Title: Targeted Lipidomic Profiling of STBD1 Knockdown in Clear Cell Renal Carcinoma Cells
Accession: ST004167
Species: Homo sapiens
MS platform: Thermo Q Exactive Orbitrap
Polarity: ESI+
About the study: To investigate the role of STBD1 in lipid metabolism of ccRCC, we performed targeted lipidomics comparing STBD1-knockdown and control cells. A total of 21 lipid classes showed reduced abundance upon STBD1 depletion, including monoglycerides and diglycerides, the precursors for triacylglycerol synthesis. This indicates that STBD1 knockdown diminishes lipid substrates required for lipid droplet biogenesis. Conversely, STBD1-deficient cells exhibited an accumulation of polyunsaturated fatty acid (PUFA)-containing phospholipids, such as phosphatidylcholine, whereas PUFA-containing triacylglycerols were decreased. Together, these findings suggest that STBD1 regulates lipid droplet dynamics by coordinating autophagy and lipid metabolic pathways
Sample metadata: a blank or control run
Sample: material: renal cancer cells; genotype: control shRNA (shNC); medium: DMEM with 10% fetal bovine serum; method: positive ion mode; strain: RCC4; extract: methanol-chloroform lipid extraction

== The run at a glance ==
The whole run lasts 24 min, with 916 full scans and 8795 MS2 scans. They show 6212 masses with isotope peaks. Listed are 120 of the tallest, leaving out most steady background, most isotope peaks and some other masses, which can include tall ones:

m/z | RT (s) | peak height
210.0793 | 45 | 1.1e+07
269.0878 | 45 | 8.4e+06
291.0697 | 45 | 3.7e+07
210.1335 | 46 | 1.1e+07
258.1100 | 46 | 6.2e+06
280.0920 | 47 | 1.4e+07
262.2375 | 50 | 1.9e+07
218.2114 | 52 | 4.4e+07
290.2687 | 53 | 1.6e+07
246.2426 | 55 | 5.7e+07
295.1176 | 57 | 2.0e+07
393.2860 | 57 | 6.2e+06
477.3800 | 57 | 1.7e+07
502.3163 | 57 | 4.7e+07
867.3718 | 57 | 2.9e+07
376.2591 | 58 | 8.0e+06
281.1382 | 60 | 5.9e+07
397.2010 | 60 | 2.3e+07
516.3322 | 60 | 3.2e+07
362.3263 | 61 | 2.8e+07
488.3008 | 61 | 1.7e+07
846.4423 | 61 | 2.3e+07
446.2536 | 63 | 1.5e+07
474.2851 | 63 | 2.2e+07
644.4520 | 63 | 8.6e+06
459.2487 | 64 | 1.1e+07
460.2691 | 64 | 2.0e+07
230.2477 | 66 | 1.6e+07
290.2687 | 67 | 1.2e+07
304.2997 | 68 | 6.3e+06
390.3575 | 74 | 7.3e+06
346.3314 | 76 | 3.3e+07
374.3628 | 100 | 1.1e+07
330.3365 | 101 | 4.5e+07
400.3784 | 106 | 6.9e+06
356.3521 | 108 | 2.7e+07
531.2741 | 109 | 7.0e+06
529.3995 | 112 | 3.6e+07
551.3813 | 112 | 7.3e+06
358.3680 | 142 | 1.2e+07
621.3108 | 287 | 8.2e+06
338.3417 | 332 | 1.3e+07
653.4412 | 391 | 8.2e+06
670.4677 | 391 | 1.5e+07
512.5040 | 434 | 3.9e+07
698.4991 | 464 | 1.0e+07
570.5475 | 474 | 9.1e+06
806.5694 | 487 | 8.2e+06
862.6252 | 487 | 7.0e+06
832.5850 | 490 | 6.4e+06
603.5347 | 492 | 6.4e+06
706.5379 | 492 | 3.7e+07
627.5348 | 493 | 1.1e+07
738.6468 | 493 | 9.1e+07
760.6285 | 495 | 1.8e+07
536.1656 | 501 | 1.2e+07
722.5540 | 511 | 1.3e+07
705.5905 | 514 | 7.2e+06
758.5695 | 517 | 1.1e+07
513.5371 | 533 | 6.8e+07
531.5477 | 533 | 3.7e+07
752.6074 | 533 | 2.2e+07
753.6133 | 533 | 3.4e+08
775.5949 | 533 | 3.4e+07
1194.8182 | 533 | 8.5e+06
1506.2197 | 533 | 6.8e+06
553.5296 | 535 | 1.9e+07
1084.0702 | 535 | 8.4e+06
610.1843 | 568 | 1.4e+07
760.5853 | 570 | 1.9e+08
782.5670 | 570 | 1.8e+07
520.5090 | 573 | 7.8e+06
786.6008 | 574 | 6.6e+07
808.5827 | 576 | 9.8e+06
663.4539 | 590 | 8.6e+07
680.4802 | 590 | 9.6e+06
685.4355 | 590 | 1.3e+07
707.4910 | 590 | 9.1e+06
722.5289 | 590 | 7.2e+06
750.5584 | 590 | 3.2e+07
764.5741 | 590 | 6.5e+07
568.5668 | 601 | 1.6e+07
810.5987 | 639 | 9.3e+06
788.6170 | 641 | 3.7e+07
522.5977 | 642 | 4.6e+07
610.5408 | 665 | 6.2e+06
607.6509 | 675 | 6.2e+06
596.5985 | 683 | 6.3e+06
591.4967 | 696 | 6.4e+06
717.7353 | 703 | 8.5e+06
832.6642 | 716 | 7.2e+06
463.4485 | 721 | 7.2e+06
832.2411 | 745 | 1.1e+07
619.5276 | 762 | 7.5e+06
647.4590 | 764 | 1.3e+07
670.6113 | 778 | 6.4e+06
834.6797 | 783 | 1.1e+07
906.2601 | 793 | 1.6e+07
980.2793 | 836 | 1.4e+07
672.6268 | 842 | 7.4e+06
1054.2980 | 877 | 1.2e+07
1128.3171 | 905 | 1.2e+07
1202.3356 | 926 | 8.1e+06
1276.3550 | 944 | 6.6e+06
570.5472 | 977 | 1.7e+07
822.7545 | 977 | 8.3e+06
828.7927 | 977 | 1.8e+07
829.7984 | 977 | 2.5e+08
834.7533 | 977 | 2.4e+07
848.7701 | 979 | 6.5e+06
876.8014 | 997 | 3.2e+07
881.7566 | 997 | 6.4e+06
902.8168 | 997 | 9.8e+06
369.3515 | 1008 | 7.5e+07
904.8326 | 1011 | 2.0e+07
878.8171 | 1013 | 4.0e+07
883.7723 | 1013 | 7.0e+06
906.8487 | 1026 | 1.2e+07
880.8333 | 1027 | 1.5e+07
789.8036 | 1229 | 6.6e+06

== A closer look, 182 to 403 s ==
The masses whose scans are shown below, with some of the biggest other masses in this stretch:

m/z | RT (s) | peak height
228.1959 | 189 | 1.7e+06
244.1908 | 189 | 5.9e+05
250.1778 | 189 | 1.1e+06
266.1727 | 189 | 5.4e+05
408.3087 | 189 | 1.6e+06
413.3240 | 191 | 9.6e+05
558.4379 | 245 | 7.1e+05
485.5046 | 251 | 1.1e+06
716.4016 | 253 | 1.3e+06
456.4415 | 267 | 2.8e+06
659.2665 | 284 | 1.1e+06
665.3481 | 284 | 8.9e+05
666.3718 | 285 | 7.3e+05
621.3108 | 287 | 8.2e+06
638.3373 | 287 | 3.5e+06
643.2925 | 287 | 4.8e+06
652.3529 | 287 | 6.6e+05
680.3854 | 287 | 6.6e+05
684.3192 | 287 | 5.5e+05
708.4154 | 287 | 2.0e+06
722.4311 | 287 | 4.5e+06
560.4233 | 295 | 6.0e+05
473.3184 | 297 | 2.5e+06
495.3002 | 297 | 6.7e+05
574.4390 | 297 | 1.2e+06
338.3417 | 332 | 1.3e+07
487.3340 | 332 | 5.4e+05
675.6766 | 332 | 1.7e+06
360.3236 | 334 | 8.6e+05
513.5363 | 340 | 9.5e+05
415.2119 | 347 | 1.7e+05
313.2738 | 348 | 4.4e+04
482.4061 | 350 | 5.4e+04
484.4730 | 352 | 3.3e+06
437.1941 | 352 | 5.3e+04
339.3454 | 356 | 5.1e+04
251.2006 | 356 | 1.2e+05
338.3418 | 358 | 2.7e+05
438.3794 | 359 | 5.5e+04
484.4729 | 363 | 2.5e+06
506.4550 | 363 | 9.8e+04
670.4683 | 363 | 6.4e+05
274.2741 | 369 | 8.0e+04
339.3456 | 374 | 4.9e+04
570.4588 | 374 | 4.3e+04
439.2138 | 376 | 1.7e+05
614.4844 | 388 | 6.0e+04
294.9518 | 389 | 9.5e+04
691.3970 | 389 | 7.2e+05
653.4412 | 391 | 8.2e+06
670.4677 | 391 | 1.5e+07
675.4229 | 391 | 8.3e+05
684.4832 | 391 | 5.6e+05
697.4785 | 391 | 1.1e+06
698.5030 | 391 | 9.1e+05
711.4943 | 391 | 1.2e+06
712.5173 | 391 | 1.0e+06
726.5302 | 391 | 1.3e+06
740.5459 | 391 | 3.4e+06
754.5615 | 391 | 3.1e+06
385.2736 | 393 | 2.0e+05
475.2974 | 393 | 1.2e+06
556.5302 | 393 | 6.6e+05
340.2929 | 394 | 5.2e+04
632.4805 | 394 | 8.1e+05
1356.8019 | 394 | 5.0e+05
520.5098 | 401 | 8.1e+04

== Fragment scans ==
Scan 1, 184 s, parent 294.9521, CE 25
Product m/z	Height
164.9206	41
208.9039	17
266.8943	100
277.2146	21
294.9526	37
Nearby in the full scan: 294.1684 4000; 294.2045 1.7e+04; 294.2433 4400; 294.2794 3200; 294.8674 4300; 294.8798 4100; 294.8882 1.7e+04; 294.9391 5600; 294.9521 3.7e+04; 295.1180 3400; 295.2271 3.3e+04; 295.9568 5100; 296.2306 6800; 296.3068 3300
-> Reads as inorganic or metal-containing ion. This scan alone may not settle the call. Confidence 0.78. The spectrum may be mixed.

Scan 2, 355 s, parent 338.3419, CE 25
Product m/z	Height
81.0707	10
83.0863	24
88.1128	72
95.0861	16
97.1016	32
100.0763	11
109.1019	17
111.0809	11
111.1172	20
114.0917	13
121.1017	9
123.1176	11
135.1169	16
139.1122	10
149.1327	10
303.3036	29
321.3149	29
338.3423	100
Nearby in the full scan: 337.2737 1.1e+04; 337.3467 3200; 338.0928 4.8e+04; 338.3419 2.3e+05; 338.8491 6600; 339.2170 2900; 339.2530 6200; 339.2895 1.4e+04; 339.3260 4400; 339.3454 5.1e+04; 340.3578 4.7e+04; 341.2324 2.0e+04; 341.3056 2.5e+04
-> Ion C22H44NO+, likely [M+H]+ of C22H43NO; structure open. Confidence 0.92. Likely class: Fatty Acyls.
Peak formulas, by exact mass: 81.0707: C6H9+; 83.0863: C6H11+; 88.1128: C5H14N+; 95.0861: C7H11+; 97.1016: C7H13+; 100.0763: C5H10NO+; 109.1019: C8H13+; 111.0809: C7H11O+; 111.1172: C8H15+; 114.0917: C6H12NO+; 121.1017: C9H13+; 123.1176: C9H15+; 135.1169: C10H15+; 139.1122: C9H15O+; 149.1327: C11H17+; 338.3423: precursor

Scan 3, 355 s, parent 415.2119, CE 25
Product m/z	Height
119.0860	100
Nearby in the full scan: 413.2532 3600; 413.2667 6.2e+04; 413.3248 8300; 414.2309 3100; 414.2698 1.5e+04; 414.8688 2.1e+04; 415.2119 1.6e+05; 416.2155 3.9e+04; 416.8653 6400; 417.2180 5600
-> Best ion formula, uncertain: C24H31O6+. Confidence 0.88.
Peak formulas, by exact mass: 119.0860: C9H11+
Candidates for C24H30O6 [M+H]+, with the chance of each: Dimethyldibenzylidene sorbitol, Cc1ccc(C2OC3COC(c4ccc(C)c(C)c4)OC3C(C(O)CO)O2)cc1C: 9%; CCc1ccc(C2OC3COC(c4ccc(CC)cc4)OC3C(C(O)CO)O2)cc1: 5%; none of these: 86%

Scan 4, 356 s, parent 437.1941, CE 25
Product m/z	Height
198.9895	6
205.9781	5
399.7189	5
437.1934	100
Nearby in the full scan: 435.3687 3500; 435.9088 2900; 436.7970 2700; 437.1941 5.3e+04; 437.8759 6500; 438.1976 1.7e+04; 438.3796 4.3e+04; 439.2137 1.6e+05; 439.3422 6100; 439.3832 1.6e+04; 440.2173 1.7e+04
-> Best ion formula, uncertain: C24H30NaO6+. This ion alone may not settle the call.

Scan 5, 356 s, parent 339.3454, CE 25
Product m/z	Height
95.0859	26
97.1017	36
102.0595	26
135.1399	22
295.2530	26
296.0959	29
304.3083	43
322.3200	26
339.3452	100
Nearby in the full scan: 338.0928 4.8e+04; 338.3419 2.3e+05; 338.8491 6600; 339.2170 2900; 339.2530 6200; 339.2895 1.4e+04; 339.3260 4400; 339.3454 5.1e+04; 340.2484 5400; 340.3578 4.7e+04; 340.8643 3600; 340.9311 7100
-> The ion is C22H44NO+. The selected precursor is its M+1 isotope peak.

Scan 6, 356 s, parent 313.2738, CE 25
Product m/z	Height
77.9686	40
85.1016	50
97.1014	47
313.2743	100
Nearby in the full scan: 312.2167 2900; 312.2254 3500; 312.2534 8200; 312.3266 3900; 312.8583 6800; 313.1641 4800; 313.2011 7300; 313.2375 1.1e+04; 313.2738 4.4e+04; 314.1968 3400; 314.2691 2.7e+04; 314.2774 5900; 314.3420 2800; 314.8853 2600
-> Best ion formula, uncertain: C19H37O3+. Confidence 0.86.
Peak formulas, by exact mass: 85.1016: C6H13+; 97.1014: C7H13+; 313.2743: precursor
Candidates for C19H36O3 [M+H]+, with the chance of each: Glycidyl Palmitate, CCCCCCCCCCCCCCCC(=O)OCC1CO1: 12%; methyl 14-[(2S,3R)-3-ethyloxiran-2-yl]tetradecanoate, CCC1OC1CCCCCCCCCCCCCC(=O)OC: 4%; none of these: 84%

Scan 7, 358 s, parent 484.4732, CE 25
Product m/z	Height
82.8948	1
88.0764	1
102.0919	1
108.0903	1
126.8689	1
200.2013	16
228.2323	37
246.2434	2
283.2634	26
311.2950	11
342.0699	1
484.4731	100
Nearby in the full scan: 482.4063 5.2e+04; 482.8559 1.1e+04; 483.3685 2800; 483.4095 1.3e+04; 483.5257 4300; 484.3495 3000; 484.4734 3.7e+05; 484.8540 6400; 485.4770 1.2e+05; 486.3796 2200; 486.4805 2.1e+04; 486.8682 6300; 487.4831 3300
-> Best ion formula, uncertain: C30H62NO3+. This scan alone may not settle the call. Confidence 0.82.
Peak formulas, by exact mass: 200.2013: C12H26NO+; 228.2323: C14H30NO+; 246.2434: C14H32NO2+; 311.2950: C20H39O2+; 484.4731: precursor

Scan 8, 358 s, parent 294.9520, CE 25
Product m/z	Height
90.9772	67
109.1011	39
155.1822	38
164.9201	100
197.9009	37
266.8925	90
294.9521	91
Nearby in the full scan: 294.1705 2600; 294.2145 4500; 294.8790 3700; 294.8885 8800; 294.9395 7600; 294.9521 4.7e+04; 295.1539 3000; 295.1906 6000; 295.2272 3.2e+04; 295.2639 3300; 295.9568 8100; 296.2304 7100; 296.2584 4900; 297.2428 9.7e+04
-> Reads as inorganic or metal-containing ion. This scan alone may not settle the call. Confidence 0.78. The spectrum may be mixed.

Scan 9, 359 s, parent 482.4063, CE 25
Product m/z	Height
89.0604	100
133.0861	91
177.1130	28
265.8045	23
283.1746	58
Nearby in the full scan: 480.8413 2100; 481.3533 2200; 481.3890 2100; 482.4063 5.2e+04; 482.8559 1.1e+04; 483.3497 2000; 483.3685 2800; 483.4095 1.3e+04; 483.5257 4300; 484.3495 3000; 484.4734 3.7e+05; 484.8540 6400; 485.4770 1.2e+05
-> Tentatively CCCCCCCCCCCCCOCCOCCOCCOCCOCCOCCO or a related isomer (C25H52O7, [M+NH4]+). Confidence 0.52. Likely class: Organooxygen compounds.
Candidates for C25H52O7 [M+NH4]+, with the chance of each: CCCCCCCCCCCCCOCCOCCOCCOCCOCCOCCO: 32%; none of these: 68%

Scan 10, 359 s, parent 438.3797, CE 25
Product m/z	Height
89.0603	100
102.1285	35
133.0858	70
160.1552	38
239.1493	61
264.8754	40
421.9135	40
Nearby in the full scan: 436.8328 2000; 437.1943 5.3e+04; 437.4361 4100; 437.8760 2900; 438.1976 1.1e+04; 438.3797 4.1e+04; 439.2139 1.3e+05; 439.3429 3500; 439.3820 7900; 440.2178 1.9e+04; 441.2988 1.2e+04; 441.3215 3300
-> Best ion formula, uncertain: C23H52NO6+. Confidence 0.86. Likely class: Organooxygen compounds.
Peak formulas, by exact mass: 239.1493: C10H23O6+

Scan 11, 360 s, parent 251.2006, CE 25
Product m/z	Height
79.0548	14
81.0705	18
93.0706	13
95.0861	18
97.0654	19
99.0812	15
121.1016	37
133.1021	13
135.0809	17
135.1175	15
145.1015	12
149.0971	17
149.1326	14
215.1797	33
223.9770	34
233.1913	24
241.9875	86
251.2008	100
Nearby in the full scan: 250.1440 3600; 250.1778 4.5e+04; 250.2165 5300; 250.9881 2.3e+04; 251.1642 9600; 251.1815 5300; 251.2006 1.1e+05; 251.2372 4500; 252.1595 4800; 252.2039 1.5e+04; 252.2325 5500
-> The ion is C16H27O2+. Confidence 0.91.
Peak formulas, by exact mass: 79.0548: C6H7+; 81.0705: C6H9+; 93.0706: C7H9+; 95.0861: C7H11+; 97.0654: C6H9O+; 99.0812: C6H11O+; 121.1016: C9H13+; 133.1021: C10H13+; 135.0809: C9H11O+; 135.1175: C10H15+; 149.0971: C10H13O+; 149.1326: C11H17+; 215.1797: C16H23+ loss of 2 H2O; 233.1913: C16H25O+ loss of H2O; 251.2008: precursor

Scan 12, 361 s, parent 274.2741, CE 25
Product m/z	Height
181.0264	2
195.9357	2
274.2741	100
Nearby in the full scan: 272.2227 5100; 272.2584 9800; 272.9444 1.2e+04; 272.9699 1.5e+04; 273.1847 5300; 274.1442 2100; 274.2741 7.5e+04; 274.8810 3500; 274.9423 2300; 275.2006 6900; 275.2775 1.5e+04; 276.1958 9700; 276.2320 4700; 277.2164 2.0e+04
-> Best ion formula, uncertain: C16H36NO2+. This scan alone may not settle the call.

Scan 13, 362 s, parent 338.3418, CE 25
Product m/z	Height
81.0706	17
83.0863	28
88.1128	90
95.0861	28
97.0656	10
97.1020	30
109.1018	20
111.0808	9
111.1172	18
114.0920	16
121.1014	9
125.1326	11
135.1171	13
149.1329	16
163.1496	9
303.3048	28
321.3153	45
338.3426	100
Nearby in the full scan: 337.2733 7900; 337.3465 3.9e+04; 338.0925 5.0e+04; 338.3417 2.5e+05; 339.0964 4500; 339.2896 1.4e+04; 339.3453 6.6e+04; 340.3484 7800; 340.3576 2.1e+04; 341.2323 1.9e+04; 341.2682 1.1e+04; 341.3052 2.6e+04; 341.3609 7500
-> Ion C22H44NO+, likely [M+H]+ of C22H43NO; structure open. Confidence 0.92. Likely class: Fatty Acyls.
Peak formulas, by exact mass: 81.0706: C6H9+; 83.0863: C6H11+; 88.1128: C5H14N+; 95.0861: C7H11+; 97.0656: C6H9O+; 97.1020: C7H13+; 109.1018: C8H13+; 111.0808: C7H11O+; 111.1172: C8H15+; 114.0920: C6H12NO+; 121.1014: C9H13+; 125.1326: C9H17+; 135.1171: C10H15+; 149.1329: C11H17+; 163.1496: C12H19+; 338.3426: precursor

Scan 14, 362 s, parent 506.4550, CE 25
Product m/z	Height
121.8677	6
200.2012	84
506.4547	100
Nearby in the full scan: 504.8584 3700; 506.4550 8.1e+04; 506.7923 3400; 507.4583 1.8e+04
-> Best ion formula, uncertain: C30H61NNaO3+. This ion alone may not settle the call. Confidence 0.85.
Peak formulas, by exact mass: 200.2012: C12H26NO+; 506.4547: precursor

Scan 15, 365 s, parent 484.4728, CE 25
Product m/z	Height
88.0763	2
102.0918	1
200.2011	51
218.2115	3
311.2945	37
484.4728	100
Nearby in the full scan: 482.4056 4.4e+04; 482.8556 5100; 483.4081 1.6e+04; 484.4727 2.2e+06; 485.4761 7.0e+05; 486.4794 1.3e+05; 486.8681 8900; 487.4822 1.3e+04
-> Best ion formula, uncertain: C30H62NO3+. This scan alone may not settle the call. Confidence 0.86.
Peak formulas, by exact mass: 200.2011: C12H26NO+; 484.4728: precursor

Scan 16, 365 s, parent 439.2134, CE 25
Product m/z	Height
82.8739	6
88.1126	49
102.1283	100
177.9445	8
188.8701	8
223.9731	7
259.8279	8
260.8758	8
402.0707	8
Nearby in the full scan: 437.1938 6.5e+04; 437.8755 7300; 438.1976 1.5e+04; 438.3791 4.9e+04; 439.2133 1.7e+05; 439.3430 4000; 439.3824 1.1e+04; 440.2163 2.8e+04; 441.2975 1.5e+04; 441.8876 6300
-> Small ions: 102.1283 C6H16N+, 88.1126 C5H14N+. Tentative formulas, best first: C27H27N4O2+, score 0.13.

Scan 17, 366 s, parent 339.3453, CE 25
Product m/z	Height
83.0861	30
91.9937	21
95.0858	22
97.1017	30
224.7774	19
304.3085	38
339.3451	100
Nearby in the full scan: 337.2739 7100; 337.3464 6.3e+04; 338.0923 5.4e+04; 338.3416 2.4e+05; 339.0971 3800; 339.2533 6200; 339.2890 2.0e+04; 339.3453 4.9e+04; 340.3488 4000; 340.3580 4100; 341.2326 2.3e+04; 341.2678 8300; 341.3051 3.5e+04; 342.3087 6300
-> The ion is C22H44NO+. Confidence 0.98. Likely class: Fatty Acyls. The selected precursor is its M+1 isotope peak.

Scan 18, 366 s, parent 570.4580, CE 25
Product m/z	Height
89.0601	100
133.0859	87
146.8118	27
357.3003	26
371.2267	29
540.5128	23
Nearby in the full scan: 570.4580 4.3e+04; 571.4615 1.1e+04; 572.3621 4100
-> Ion C29H64NO9+, likely [M+NH4]+ of C29H60O9; structure open. Confidence 0.86. Likely class: Organooxygen compounds. This scan alone may not settle the call.
Peak formulas, by exact mass: 89.0601: C4H9O2+; 133.0859: C6H13O3+
Candidates for C29H60O9 [M+NH4]+, with the chance of each: CCCCCCCCCCCCCOCCOCCOCCOCCOCCOCCOCCOCCO: 29%; CC(C)CCCCCCCCCCOCCOCCOCCOCCOCCOCCOCCOCCO: 4%; CCCCCCCCCCCCOCC(C)OCCOCCOCCOCCOCCOCCOCCO: 3%; none of these: 64%

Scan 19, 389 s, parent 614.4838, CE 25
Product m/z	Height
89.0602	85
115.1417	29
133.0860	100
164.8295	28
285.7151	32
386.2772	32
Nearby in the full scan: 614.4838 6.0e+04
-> Ion C31H68NO10+, likely [M+NH4]+ of C31H64O10; structure open. Confidence 0.72.
Peak formulas, by exact mass: 89.0602: C4H9O2+; 133.0860: C6H13O3+
Candidates for C31H64O10 [M+NH4]+, with the chance of each: CCCCCCCCCCCCCOCCOCCOCCOCCOCCOCCOCCOCCOCCO: 22%; CCCCCCCOCCOCCOCCOCCOCCOCCOCCOCCOCCOCCCCCC: 3%; none of these: 75%

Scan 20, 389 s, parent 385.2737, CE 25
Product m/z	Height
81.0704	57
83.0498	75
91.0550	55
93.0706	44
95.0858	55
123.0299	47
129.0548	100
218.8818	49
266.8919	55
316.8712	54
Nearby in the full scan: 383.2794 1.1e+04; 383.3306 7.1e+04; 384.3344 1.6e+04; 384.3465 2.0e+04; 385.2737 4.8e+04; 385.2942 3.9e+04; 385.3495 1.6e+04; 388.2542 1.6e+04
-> Best ion formula, uncertain: C25H37O3+. Confidence 0.71. The spectrum may be mixed.
Peak formulas, by exact mass: 81.0704: C6H9+; 83.0498: C5H7O+; 91.0550: C7H7+; 93.0706: C7H9+; 95.0858: C7H11+; 129.0548: C6H9O3+
Candidates for C25H36O3 [M+H]+, with the chance of each: C=C(C)C(C)CC(C)CCC1OC(CCCOC(=O)c2ccccc2)CC1=C: 11%; none of these: 89%

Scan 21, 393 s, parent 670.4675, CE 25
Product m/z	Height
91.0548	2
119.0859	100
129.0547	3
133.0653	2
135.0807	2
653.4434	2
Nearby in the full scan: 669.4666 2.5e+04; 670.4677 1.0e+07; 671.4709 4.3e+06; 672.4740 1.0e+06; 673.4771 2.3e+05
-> Best ion formula, uncertain: C40H64NO7+. Confidence 0.77.
Peak formulas, by exact mass: 119.0859: C9H11+

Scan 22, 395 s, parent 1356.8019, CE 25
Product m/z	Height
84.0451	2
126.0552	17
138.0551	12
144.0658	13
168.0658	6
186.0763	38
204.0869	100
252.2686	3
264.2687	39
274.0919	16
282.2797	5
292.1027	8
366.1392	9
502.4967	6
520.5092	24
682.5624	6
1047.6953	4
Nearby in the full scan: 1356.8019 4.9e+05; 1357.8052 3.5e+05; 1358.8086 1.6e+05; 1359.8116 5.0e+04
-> Ion C65H118N3O26+, likely [M+H]+ of C65H117N3O26; structure open. Confidence 0.98. Likely class: Sphingolipids.
Peak formulas, by exact mass: 126.0552: C6H8NO2+; 138.0551: C7H8NO2+; 144.0658: C6H10NO3+; 168.0658: C8H10NO3+; 186.0763: C8H12NO4+; 204.0869: C8H14NO5+; 282.2797: C18H36NO+; 502.4967: C29H64N3O3+
Candidates for C65H117N3O26 [M+H]+, with the chance of each: GM2 d18:1/16:0, CCCCCCCCCCCCCC=CC(O)C(COC1OC(CO)C(OC2OC(CO)C(OC3OC(CO)C(O)C(O)C3NC(C)=O)C(OC3(C(=O)O)CC(O)C(NC(C)=O)C(C(O)C(O)CO)O3)C2O)C(O)C1O)NC(=O)CCCCCCCCCCCCCCC: 48%; CCCCCCCCCCCCCC=CC(O)C(COC1OC(CO)C(OC2OC(CO)C(OC3OC(COC4(C(=O)O)CC(O)C(NC(C)=O)C(C(O)C(O)CO)O4)C(O)C(O)C3NC(C)=O)C(O)C2O)C(O)C1O)NC(=O)CCCCCCCCCCCCCCC: 5%; none of these: 47%

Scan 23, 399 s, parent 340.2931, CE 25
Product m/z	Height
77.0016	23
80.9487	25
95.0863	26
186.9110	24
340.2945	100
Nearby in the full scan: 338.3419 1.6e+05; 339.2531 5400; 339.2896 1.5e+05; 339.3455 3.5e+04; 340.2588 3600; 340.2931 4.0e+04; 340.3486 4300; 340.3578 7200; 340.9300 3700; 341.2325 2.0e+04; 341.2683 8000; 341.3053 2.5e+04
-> [M+H-H2O]+ of MG 18:1, C21H40O4. The selected precursor is its M+1 isotope peak. Confidence 0.91.

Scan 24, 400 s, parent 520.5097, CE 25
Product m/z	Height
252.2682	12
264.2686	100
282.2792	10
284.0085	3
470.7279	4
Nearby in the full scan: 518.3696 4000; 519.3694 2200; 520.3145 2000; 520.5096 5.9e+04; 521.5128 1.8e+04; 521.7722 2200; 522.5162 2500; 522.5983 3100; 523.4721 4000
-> The ion is best explained as C34H66NO2+.

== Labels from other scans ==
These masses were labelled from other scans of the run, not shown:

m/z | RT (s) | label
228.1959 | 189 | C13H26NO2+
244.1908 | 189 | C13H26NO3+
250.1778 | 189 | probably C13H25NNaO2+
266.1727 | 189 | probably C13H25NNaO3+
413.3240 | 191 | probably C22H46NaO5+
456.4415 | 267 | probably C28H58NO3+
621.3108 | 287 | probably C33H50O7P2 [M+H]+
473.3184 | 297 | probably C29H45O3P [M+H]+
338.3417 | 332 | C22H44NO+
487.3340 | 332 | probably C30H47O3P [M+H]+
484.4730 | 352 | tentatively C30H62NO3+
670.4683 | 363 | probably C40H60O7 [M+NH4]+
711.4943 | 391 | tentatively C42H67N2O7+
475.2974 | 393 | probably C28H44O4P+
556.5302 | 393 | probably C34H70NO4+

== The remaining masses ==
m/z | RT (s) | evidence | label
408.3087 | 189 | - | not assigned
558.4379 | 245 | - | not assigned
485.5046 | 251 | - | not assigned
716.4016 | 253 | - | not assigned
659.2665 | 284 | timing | probably [M+K]+ of the molecule that gives 621.3108 (C33H50O7P2)
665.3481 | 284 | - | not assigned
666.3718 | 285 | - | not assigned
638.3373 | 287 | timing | probably [M+NH4]+ of the molecule that gives 621.3108 (C33H50O7P2)
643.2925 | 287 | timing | probably [M+Na]+ of the molecule that gives 621.3108 (C33H50O7P2)
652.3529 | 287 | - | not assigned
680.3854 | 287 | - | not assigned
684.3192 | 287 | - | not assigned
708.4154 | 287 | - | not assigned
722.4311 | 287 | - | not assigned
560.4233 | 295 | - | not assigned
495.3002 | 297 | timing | probably [M+Na]+ of the molecule that gives 473.3184 (C29H45O3P)
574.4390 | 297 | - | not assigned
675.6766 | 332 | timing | probably [2M+H]+ of the molecule that gives 338.3417 (C22H43NO)
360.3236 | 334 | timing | probably [M+Na]+ of the molecule that gives 338.3417 (C22H43NO)
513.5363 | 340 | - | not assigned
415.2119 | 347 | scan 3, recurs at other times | tentatively C24H31O6+ (perhaps background, or a peak's tail)
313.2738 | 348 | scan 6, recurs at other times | tentatively C19H37O3+ (perhaps background, or a peak's tail)
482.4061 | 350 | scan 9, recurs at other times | tentatively CCCCCCCCCCCCCOCCOCCOCCOCCOCCOCCO or an isomer, C25H52O7 [M+NH4]+, usually a lab contaminant (perhaps background, or a peak's tail)
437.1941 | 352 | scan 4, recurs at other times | tentatively C24H30NaO6+ (perhaps background, or a peak's tail)
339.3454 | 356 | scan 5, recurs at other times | perhaps an isotope peak of C22H44NO+ (perhaps background, or a peak's tail)
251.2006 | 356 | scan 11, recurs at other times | C16H27O2+ (perhaps background, or a peak's tail)
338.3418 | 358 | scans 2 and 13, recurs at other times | probably C22H43NO [M+H]+ (perhaps background, or a peak's tail)
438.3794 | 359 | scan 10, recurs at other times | tentatively C23H52NO6+ (perhaps background, or a peak's tail)
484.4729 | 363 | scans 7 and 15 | tentatively C30H62NO3+
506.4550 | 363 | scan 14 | tentatively C30H61NNaO3+
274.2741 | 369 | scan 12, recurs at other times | tentatively C16H36NO2+ (perhaps background, or a peak's tail)
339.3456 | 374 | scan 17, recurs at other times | perhaps an isotope peak of C22H44NO+ (perhaps background, or a peak's tail)
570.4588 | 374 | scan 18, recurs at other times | probably C29H60O9 [M+NH4]+ (perhaps background, or a peak's tail)
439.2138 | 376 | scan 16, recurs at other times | not assigned (perhaps background, or a peak's tail)
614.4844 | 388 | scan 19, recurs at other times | probably C31H64O10 [M+NH4]+ (perhaps background, or a peak's tail)
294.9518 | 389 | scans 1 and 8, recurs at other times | probably an inorganic or metal-containing ion (perhaps background, or a peak's tail)
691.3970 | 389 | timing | probably [M+K]+ of the molecule that gives 670.4677 (tentatively C40H60O7)
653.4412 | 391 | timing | probably [M+H]+ of the molecule that gives 670.4677 (tentatively C40H60O7)
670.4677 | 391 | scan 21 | tentatively C40H64NO7+, which with 653.4412, 675.4229 and 691.3970 fits [M+NH4]+ of C40H60O7
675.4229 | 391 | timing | probably [M+Na]+ of the molecule that gives 670.4677 (tentatively C40H60O7)
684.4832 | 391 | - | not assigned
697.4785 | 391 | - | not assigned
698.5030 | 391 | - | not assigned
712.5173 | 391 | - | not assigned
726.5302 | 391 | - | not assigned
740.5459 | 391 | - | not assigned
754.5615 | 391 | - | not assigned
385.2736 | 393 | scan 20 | tentatively C25H37O3+ (the spectrum may be mixed)
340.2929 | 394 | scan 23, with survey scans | probably an isotope peak of 339.2894
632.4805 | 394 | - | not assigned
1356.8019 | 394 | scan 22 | probably C65H117N3O26 [M+H]+
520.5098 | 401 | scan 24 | C34H66NO2+

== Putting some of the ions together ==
- At 287 s, 4 masses probably come from one molecule, C33H50O7P2: 621.3108 [M+H]+, 643.2925 [M+Na]+, 638.3373 [M+NH4]+ and 659.2665 [M+K]+.
- At 297 s, 2 masses probably come from one molecule, C29H45O3P: 473.3184 [M+H]+ and 495.3002 [M+Na]+.
- At 332 s, 3 masses probably come from one molecule, C22H43NO: 338.3417 [M+H]+, 360.3236 [M+Na]+ and 675.6766 [2M+H]+.
- At 391 s, 4 masses probably come from one molecule, C40H60O7: 670.4677 [M+NH4]+, 653.4412 [M+H]+, 675.4229 [M+Na]+ and 691.3970 [M+K]+.